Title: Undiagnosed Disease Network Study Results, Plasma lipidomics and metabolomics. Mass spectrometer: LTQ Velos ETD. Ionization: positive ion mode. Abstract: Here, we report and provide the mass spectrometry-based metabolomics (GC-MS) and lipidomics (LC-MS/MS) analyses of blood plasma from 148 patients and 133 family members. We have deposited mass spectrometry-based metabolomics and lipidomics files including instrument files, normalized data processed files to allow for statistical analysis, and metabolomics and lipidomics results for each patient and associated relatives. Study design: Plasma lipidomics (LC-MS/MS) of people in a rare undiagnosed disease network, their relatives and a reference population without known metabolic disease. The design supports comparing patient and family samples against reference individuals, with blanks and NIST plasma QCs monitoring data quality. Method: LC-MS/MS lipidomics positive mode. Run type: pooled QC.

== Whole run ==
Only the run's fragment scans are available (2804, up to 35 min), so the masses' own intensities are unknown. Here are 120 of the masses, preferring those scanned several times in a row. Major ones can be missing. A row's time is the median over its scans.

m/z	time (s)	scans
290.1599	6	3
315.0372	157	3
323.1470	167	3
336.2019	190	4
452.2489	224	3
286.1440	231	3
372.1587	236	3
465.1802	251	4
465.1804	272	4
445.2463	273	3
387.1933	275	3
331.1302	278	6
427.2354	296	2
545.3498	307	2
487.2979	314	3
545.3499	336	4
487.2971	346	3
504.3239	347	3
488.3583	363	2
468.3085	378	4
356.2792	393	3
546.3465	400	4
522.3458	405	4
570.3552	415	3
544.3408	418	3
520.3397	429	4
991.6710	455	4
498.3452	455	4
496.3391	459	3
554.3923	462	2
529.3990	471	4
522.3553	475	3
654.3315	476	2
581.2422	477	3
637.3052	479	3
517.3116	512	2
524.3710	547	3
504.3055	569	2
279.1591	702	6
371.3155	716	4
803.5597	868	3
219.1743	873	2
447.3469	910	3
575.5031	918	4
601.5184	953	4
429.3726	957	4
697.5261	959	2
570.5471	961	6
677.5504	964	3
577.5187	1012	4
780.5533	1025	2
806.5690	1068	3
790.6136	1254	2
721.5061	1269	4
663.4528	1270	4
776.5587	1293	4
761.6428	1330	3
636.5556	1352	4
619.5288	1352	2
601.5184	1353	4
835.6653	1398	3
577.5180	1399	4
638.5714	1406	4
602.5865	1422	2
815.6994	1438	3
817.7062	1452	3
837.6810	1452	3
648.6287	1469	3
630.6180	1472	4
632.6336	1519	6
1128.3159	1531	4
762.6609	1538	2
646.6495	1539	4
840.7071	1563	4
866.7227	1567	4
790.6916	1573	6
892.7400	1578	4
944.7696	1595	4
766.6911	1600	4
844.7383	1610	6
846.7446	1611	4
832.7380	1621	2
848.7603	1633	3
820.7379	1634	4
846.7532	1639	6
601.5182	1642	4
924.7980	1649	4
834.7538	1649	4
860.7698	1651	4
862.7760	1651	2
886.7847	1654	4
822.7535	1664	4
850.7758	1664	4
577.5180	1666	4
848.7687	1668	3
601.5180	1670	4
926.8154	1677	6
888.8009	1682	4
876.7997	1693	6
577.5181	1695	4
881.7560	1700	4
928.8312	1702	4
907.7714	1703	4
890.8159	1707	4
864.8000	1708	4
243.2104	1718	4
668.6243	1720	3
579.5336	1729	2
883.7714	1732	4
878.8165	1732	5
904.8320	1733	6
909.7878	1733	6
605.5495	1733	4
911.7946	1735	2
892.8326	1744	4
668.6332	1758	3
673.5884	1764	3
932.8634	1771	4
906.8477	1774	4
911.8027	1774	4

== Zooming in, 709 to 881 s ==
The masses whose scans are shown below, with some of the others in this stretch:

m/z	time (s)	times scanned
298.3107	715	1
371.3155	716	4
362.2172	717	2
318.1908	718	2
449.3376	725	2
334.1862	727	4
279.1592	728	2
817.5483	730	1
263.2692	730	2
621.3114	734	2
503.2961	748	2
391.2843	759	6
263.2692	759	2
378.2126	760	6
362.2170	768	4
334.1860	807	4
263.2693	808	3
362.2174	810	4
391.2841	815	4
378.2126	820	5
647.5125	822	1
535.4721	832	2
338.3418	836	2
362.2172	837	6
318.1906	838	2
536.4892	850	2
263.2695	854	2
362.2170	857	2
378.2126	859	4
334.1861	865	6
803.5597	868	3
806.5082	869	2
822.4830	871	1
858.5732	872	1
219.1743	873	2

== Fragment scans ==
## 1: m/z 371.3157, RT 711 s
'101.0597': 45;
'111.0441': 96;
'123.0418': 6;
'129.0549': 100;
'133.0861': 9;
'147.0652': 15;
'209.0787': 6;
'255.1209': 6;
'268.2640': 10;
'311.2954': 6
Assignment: [M+H]+ of C22H42O4; best candidate, uncertain: Di(2-ethylhexyl) adipate, CCCCC(CC)COC(=O)CCCCC(=O)OCC(CC)CCCC. Estimated probability 0.67.
Structure candidates for C22H42O4 [M+H]+, most likely first: Di(2-ethylhexyl) adipate, CCCCC(CC)COC(=O)CCCCC(=O)OCC(CC)CCCC, p=67% | Dioctyl adipate, CCCCCCCCOC(=O)CCCCC(=O)OCCCCCCCC, p=11% | something else, p=22%
Peak formulas, by exact mass: 101.0597 C5H9O2+ | 111.0441 C6H7O2+ | 129.0549 C6H9O3+ | 147.0652 C6H11O4+ | 311.2954 C20H39O2+ (C2H4O2 lost)

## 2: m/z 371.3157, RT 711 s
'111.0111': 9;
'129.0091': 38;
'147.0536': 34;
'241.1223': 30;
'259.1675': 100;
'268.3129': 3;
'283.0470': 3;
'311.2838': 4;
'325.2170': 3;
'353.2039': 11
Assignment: Composition C22H43O4+; not identified further. A better scan would help confirm this. Some main peaks are unassigned, so the spectrum may be mixed.

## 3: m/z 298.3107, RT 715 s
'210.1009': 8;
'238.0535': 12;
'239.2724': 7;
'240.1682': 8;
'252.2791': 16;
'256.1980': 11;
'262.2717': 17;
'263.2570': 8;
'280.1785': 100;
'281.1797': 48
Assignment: Tentative composition C19H40NO+. Some main peaks are unassigned, so the spectrum may be mixed.

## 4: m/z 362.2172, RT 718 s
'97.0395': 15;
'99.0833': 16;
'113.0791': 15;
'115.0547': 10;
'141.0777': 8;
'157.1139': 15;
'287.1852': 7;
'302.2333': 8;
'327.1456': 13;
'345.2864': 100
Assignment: Composition C17H32NO7+; not identified further. A better scan would help confirm this. Some main peaks are unassigned, so the spectrum may be mixed.

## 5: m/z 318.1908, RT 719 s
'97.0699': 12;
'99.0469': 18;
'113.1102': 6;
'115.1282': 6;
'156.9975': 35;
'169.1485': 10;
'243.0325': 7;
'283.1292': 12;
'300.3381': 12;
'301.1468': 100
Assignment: Composition C15H28NO6+; not identified further. A better scan would help confirm this. Some main peaks are unassigned, so the spectrum may be mixed.

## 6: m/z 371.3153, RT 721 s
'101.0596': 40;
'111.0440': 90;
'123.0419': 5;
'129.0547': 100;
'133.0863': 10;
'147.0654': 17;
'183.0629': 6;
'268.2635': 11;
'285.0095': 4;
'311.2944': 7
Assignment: [M+H]+ of C22H42O4; best candidate, uncertain: Di(2-ethylhexyl) adipate, CCCCC(CC)COC(=O)CCCCC(=O)OCC(CC)CCCC. Estimated probability 0.67. Likely class: Fatty Acyls.
Structure candidates for C22H42O4 [M+H]+, most likely first: Di(2-ethylhexyl) adipate, CCCCC(CC)COC(=O)CCCCC(=O)OCC(CC)CCCC, p=67% | Dioctyl adipate, CCCCCCCCOC(=O)CCCCC(=O)OCCCCCCCC, p=11% | something else, p=22%
Peak formulas, by exact mass: 101.0596 C5H9O2+ | 111.0440 C6H7O2+ | 129.0547 C6H9O3+ | 147.0654 C6H11O4+ | 311.2944 C20H39O2+ (C2H4O2 lost)

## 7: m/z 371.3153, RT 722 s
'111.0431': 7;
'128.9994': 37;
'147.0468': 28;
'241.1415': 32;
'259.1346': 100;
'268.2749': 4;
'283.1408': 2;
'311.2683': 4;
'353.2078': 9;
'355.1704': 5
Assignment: Composition C22H43O4+; not identified further. A better scan would help confirm this. Some main peaks are unassigned, so the spectrum may be mixed.

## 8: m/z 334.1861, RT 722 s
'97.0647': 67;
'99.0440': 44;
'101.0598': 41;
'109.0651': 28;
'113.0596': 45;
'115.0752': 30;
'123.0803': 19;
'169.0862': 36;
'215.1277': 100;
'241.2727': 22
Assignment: Tentative composition C15H28NO7+. A better scan would help confirm this. Estimated probability 0.86.
Peak formulas, by exact mass: 97.0647 C6H9O+ | 99.0440 C5H7O2+ | 101.0598 C5H9O2+ | 109.0651 C7H9O+ | 113.0596 C6H9O2+ | 115.0752 C6H11O2+ | 123.0803 C8H11O+ | 169.0862 C9H13O3+ | 215.1277 C11H19O4+

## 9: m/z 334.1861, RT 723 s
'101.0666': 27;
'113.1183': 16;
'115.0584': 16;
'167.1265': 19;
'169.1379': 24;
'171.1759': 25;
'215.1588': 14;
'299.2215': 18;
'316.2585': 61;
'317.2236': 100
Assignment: Composition C15H28NO7+; not identified further. A better scan would help confirm this. Some main peaks are unassigned, so the spectrum may be mixed.

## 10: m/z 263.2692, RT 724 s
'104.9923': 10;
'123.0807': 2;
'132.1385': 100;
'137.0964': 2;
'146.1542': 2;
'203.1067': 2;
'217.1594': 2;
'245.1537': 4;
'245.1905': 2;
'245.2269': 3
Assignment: Tentative composition C14H35N2O2+. Estimated probability 0.74.
Peak formulas, by exact mass: 132.1385 C7H18NO+

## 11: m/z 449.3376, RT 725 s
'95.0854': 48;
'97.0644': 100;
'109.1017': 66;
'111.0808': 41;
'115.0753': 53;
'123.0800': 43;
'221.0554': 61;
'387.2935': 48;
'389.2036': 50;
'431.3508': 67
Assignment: Tentative composition C26H45N2O4+. A better scan would help confirm this. Estimated probability 0.77.
Peak formulas, by exact mass: 95.0854 C7H11+ | 97.0644 C6H9O+ | 109.1017 C8H13+ | 111.0808 C7H11O+ | 115.0753 C6H11O2+ | 123.0800 C8H11O+

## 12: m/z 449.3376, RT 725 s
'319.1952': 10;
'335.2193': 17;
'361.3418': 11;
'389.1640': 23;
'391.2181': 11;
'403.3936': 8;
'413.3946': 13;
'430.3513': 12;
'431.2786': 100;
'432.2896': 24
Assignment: Tentative composition C26H45N2O4+. A better scan would help confirm this. Some main peaks are unassigned, so the spectrum may be mixed.

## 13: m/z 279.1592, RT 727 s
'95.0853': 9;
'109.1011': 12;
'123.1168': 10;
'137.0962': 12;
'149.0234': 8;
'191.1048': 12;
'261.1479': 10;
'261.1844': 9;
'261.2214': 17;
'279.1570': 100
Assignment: Likely formula C16H22O4 ([M+H]+, ion C16H23O4+). Estimated probability 0.76.
Structure candidates for C16H22O4 [M+H]+, most likely first: Dibutyl phthalate, CCCCOC(=O)c1ccccc1C(=O)OCCCC, p=10% | something else, p=90%
Peak formulas, by exact mass: 95.0853 C7H11+ | 109.1011 C8H13+ | 123.1168 C9H15+ | 137.0962 C9H13O+ | 149.0234 C8H5O3+ | 261.1479 C16H21O3+ (H2O lost) | 279.1570 precursor

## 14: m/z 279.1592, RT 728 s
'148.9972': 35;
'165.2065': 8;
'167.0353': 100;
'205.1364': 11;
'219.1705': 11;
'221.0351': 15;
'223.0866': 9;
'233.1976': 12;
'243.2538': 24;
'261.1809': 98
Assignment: Composition C16H23O4+; not identified further. A better scan would help confirm this. Some main peaks are unassigned, so the spectrum may be mixed.

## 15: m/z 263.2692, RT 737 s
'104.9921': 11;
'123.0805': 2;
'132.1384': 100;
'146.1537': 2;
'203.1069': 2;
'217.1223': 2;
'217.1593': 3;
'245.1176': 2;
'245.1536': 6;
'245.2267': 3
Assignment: Tentative composition C14H35N2O2+. Estimated probability 0.74.
Peak formulas, by exact mass: 132.1384 C7H18NO+

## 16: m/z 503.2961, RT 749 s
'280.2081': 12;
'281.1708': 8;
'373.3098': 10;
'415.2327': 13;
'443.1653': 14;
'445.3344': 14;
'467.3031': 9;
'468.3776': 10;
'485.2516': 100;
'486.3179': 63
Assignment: Tentative composition C27H44NaO7+. A better scan would help confirm this. Some main peaks are unassigned, so the spectrum may be mixed.

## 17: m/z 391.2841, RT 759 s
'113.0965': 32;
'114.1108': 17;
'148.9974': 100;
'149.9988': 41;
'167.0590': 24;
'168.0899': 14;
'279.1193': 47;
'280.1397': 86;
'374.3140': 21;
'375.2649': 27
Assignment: Tentative composition C24H39O4+. Some main peaks are unassigned, so the spectrum may be mixed.

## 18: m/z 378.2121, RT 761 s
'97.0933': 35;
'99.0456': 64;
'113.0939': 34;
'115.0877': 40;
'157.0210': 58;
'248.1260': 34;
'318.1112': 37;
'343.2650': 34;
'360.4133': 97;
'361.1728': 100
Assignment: Tentative composition C17H32NO8+. A better scan would help confirm this. Some main peaks are unassigned, so the spectrum may be mixed.

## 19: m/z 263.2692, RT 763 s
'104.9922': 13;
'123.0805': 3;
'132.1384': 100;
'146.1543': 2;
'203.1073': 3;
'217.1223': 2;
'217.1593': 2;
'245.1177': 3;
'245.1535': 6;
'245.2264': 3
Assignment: Tentative composition C14H35N2O2+. Estimated probability 0.74.
Peak formulas, by exact mass: 132.1384 C7H18NO+

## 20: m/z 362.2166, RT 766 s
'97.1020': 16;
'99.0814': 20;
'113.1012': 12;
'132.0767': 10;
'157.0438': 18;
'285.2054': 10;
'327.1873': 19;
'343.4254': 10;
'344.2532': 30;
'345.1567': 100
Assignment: Composition C17H32NO7+; not identified further. A better scan would help confirm this. Some main peaks are unassigned, so the spectrum may be mixed.

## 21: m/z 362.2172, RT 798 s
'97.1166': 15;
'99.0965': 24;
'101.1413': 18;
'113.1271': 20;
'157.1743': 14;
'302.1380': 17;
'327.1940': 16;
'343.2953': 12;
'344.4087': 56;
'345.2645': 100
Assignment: Composition C17H32NO7+; not identified further. A better scan would help confirm this. Some main peaks are unassigned, so the spectrum may be mixed.

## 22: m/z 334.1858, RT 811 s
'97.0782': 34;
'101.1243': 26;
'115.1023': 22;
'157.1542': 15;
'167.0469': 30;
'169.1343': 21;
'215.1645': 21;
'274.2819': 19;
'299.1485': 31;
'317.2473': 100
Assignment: Neutral losses: H2O + NH3 to 299.1485. Low-mass fragments fit 169.1343 C9H17N2O+.

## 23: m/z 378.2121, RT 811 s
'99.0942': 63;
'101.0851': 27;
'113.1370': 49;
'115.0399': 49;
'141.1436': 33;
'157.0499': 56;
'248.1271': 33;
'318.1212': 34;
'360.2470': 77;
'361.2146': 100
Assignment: Tentative composition C17H32NO8+. A better scan would help confirm this. Some main peaks are unassigned, so the spectrum may be mixed.

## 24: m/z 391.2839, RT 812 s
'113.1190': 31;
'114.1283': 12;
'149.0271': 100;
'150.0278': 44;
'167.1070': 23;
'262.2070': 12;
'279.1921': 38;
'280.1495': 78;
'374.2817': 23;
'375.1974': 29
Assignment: Tentative composition C24H39O4+. Some main peaks are unassigned, so the spectrum may be mixed.

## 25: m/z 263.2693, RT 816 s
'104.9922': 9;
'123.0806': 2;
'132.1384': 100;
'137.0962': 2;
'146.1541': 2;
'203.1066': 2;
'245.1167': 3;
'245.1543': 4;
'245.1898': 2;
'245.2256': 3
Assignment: Tentative composition C14H35N2O2+. Estimated probability 0.74.
Peak formulas, by exact mass: 132.1384 C7H18NO+

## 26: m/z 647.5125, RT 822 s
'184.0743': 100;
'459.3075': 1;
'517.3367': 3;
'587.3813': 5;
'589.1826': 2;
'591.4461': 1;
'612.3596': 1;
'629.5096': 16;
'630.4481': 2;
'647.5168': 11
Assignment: SM 30:1;O2, C35H71N2O6P, [M+H]+; sphingomyelin by its class-specific fragments.
Peak formulas, by exact mass: 184.0743 C5H15NO4P+ | 647.5168 precursor

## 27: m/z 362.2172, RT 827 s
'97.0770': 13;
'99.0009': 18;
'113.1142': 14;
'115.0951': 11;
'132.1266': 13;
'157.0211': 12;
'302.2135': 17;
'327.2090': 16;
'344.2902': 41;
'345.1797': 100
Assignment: Composition C17H32NO7+; not identified further. A better scan would help confirm this.

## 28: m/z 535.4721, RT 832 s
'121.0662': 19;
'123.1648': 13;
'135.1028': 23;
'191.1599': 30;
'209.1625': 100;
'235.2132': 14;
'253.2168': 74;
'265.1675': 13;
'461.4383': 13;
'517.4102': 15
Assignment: Composition C34H63O4+; not identified further. A better scan would help confirm this.

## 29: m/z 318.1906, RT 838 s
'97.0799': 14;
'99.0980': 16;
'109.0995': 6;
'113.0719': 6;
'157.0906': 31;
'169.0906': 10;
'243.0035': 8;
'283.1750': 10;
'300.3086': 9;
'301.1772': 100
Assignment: Composition C15H28NO6+; not identified further. A better scan would help confirm this. Some main peaks are unassigned, so the spectrum may be mixed.

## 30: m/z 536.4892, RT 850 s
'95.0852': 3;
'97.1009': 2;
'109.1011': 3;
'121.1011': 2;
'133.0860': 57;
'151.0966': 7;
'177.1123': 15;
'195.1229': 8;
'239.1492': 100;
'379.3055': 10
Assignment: Low-mass fragments fit 151.0966 C6H15O4+, 133.0860 C6H13O3+.

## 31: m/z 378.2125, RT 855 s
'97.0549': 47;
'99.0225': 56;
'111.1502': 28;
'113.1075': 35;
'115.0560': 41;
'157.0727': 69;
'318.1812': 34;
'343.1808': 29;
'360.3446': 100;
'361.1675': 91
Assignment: Low-mass fragments fit 113.1075 C6H13N2+.

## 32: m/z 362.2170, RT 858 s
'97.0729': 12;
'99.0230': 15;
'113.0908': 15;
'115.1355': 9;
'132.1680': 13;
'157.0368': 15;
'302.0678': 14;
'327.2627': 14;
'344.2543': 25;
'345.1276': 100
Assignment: Composition C17H32NO7+; not identified further. A better scan would help confirm this. Some main peaks are unassigned, so the spectrum may be mixed.

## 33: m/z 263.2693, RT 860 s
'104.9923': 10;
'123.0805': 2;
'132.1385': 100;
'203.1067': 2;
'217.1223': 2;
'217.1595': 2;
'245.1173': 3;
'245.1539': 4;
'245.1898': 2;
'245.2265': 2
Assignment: Tentative composition C14H35N2O2+. Estimated probability 0.74.
Peak formulas, by exact mass: 132.1385 C7H18NO+

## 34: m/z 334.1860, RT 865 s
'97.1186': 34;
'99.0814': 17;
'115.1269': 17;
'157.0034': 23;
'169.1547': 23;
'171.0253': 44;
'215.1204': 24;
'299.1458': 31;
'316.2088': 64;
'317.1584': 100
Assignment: No confident match or formula.

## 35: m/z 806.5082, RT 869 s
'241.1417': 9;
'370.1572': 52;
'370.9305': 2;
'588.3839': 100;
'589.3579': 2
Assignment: Likely formula C48H69N3O6 ([M+Na]+, ion C48H69N3NaO6+). A better scan would help confirm this. Estimated probability 0.75.
Peak formulas, by exact mass: 241.1417 C11H22NaO4+ | 370.1572 C26H21NNa+

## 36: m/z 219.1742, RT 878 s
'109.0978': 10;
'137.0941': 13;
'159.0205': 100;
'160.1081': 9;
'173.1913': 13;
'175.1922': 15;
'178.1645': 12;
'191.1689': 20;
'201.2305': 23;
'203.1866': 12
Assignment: Tentative composition C15H23O+. A better scan would help confirm this. Some main peaks are unassigned, so the spectrum may be mixed.

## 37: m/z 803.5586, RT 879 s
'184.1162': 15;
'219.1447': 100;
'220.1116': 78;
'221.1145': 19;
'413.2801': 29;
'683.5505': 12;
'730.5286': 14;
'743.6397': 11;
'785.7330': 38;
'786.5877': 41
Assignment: [M+NH4]+ of C48H69N3O6; a weak lead is Irganox 3114, CC(C)(C)c1cc(Cn2c(=O)n(Cc3cc(C(C)(C)C)c(O)c(C(C)(C)C)c3)c(=O)n(Cc3cc(C(C)(C)C)c(O)c(C(C)(C)C)c3)c2=O)cc(C(C)(C)C)c1O or something close to it. The selected precursor is its M+2 isotope peak. Estimated probability 0.56.

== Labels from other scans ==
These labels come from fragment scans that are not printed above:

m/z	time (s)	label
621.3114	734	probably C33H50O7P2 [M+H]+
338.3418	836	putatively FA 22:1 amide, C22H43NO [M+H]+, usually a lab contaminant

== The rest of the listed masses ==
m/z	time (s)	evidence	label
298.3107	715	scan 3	tentatively C19H40NO+ (the spectrum may be mixed)
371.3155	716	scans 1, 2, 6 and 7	tentatively Di(2-ethylhexyl) adipate, C22H42O4 [M+H]+, usually a lab contaminant
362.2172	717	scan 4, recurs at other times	probably C17H32NO7+ (the spectrum may be mixed) (perhaps background, or a peak's tail)
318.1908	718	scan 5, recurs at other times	probably C15H28NO6+ (the spectrum may be mixed) (perhaps background, or a peak's tail)
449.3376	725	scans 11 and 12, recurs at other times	tentatively C26H45N2O4+ (perhaps background, or a peak's tail)
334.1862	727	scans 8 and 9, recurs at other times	tentatively C15H28NO7+ (perhaps background, or a peak's tail)
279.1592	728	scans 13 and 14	probably C16H22O4 [M+H]+
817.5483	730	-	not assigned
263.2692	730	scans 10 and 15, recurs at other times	tentatively C14H35N2O2+ (perhaps background, or a peak's tail)
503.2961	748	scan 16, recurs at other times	tentatively C27H44NaO7+ (the spectrum may be mixed) (perhaps background, or a peak's tail)
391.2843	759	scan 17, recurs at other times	tentatively C24H39O4+ (the spectrum may be mixed) (perhaps background, or a peak's tail)
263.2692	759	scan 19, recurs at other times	tentatively C14H35N2O2+ (perhaps background, or a peak's tail)
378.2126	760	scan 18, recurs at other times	tentatively C17H32NO8+ (the spectrum may be mixed) (perhaps background, or a peak's tail)
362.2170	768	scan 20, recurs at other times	probably C17H32NO7+ (the spectrum may be mixed) (perhaps background, or a peak's tail)
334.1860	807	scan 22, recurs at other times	not assigned (perhaps background, or a peak's tail)
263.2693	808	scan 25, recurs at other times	tentatively C14H35N2O2+ (perhaps background, or a peak's tail)
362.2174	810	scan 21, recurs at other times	probably C17H32NO7+ (the spectrum may be mixed) (perhaps background, or a peak's tail)
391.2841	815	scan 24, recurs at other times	tentatively C24H39O4+ (the spectrum may be mixed) (perhaps background, or a peak's tail)
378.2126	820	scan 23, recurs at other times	tentatively C17H32NO8+ (the spectrum may be mixed) (perhaps background, or a peak's tail)
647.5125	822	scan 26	SM 30:1;O2, C35H71N2O6P [M+H]+
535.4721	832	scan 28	probably C34H63O4+
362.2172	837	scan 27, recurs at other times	probably C17H32NO7+ (perhaps background, or a peak's tail)
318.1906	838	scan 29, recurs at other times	probably C15H28NO6+ (the spectrum may be mixed) (perhaps background, or a peak's tail)
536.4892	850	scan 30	not assigned
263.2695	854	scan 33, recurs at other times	tentatively C14H35N2O2+ (perhaps background, or a peak's tail)
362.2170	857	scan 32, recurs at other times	probably C17H32NO7+ (the spectrum may be mixed) (perhaps background, or a peak's tail)
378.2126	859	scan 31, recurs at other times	not assigned (perhaps background, or a peak's tail)
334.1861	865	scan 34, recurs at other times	not assigned (perhaps background, or a peak's tail)
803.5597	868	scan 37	perhaps an isotope peak of C48H73N4O6+
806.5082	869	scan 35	probably C48H69N3O6 [M+Na]+
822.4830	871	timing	probably [M+K]+ of the molecule that gives 806.5082 (C48H69N3O6)
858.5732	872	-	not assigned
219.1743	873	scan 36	tentatively C15H23O+ (the spectrum may be mixed)

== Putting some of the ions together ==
- At 869 s, 2 masses probably come from one molecule, C48H69N3O6: 806.5082 [M+Na]+ and 822.4830 [M+K]+.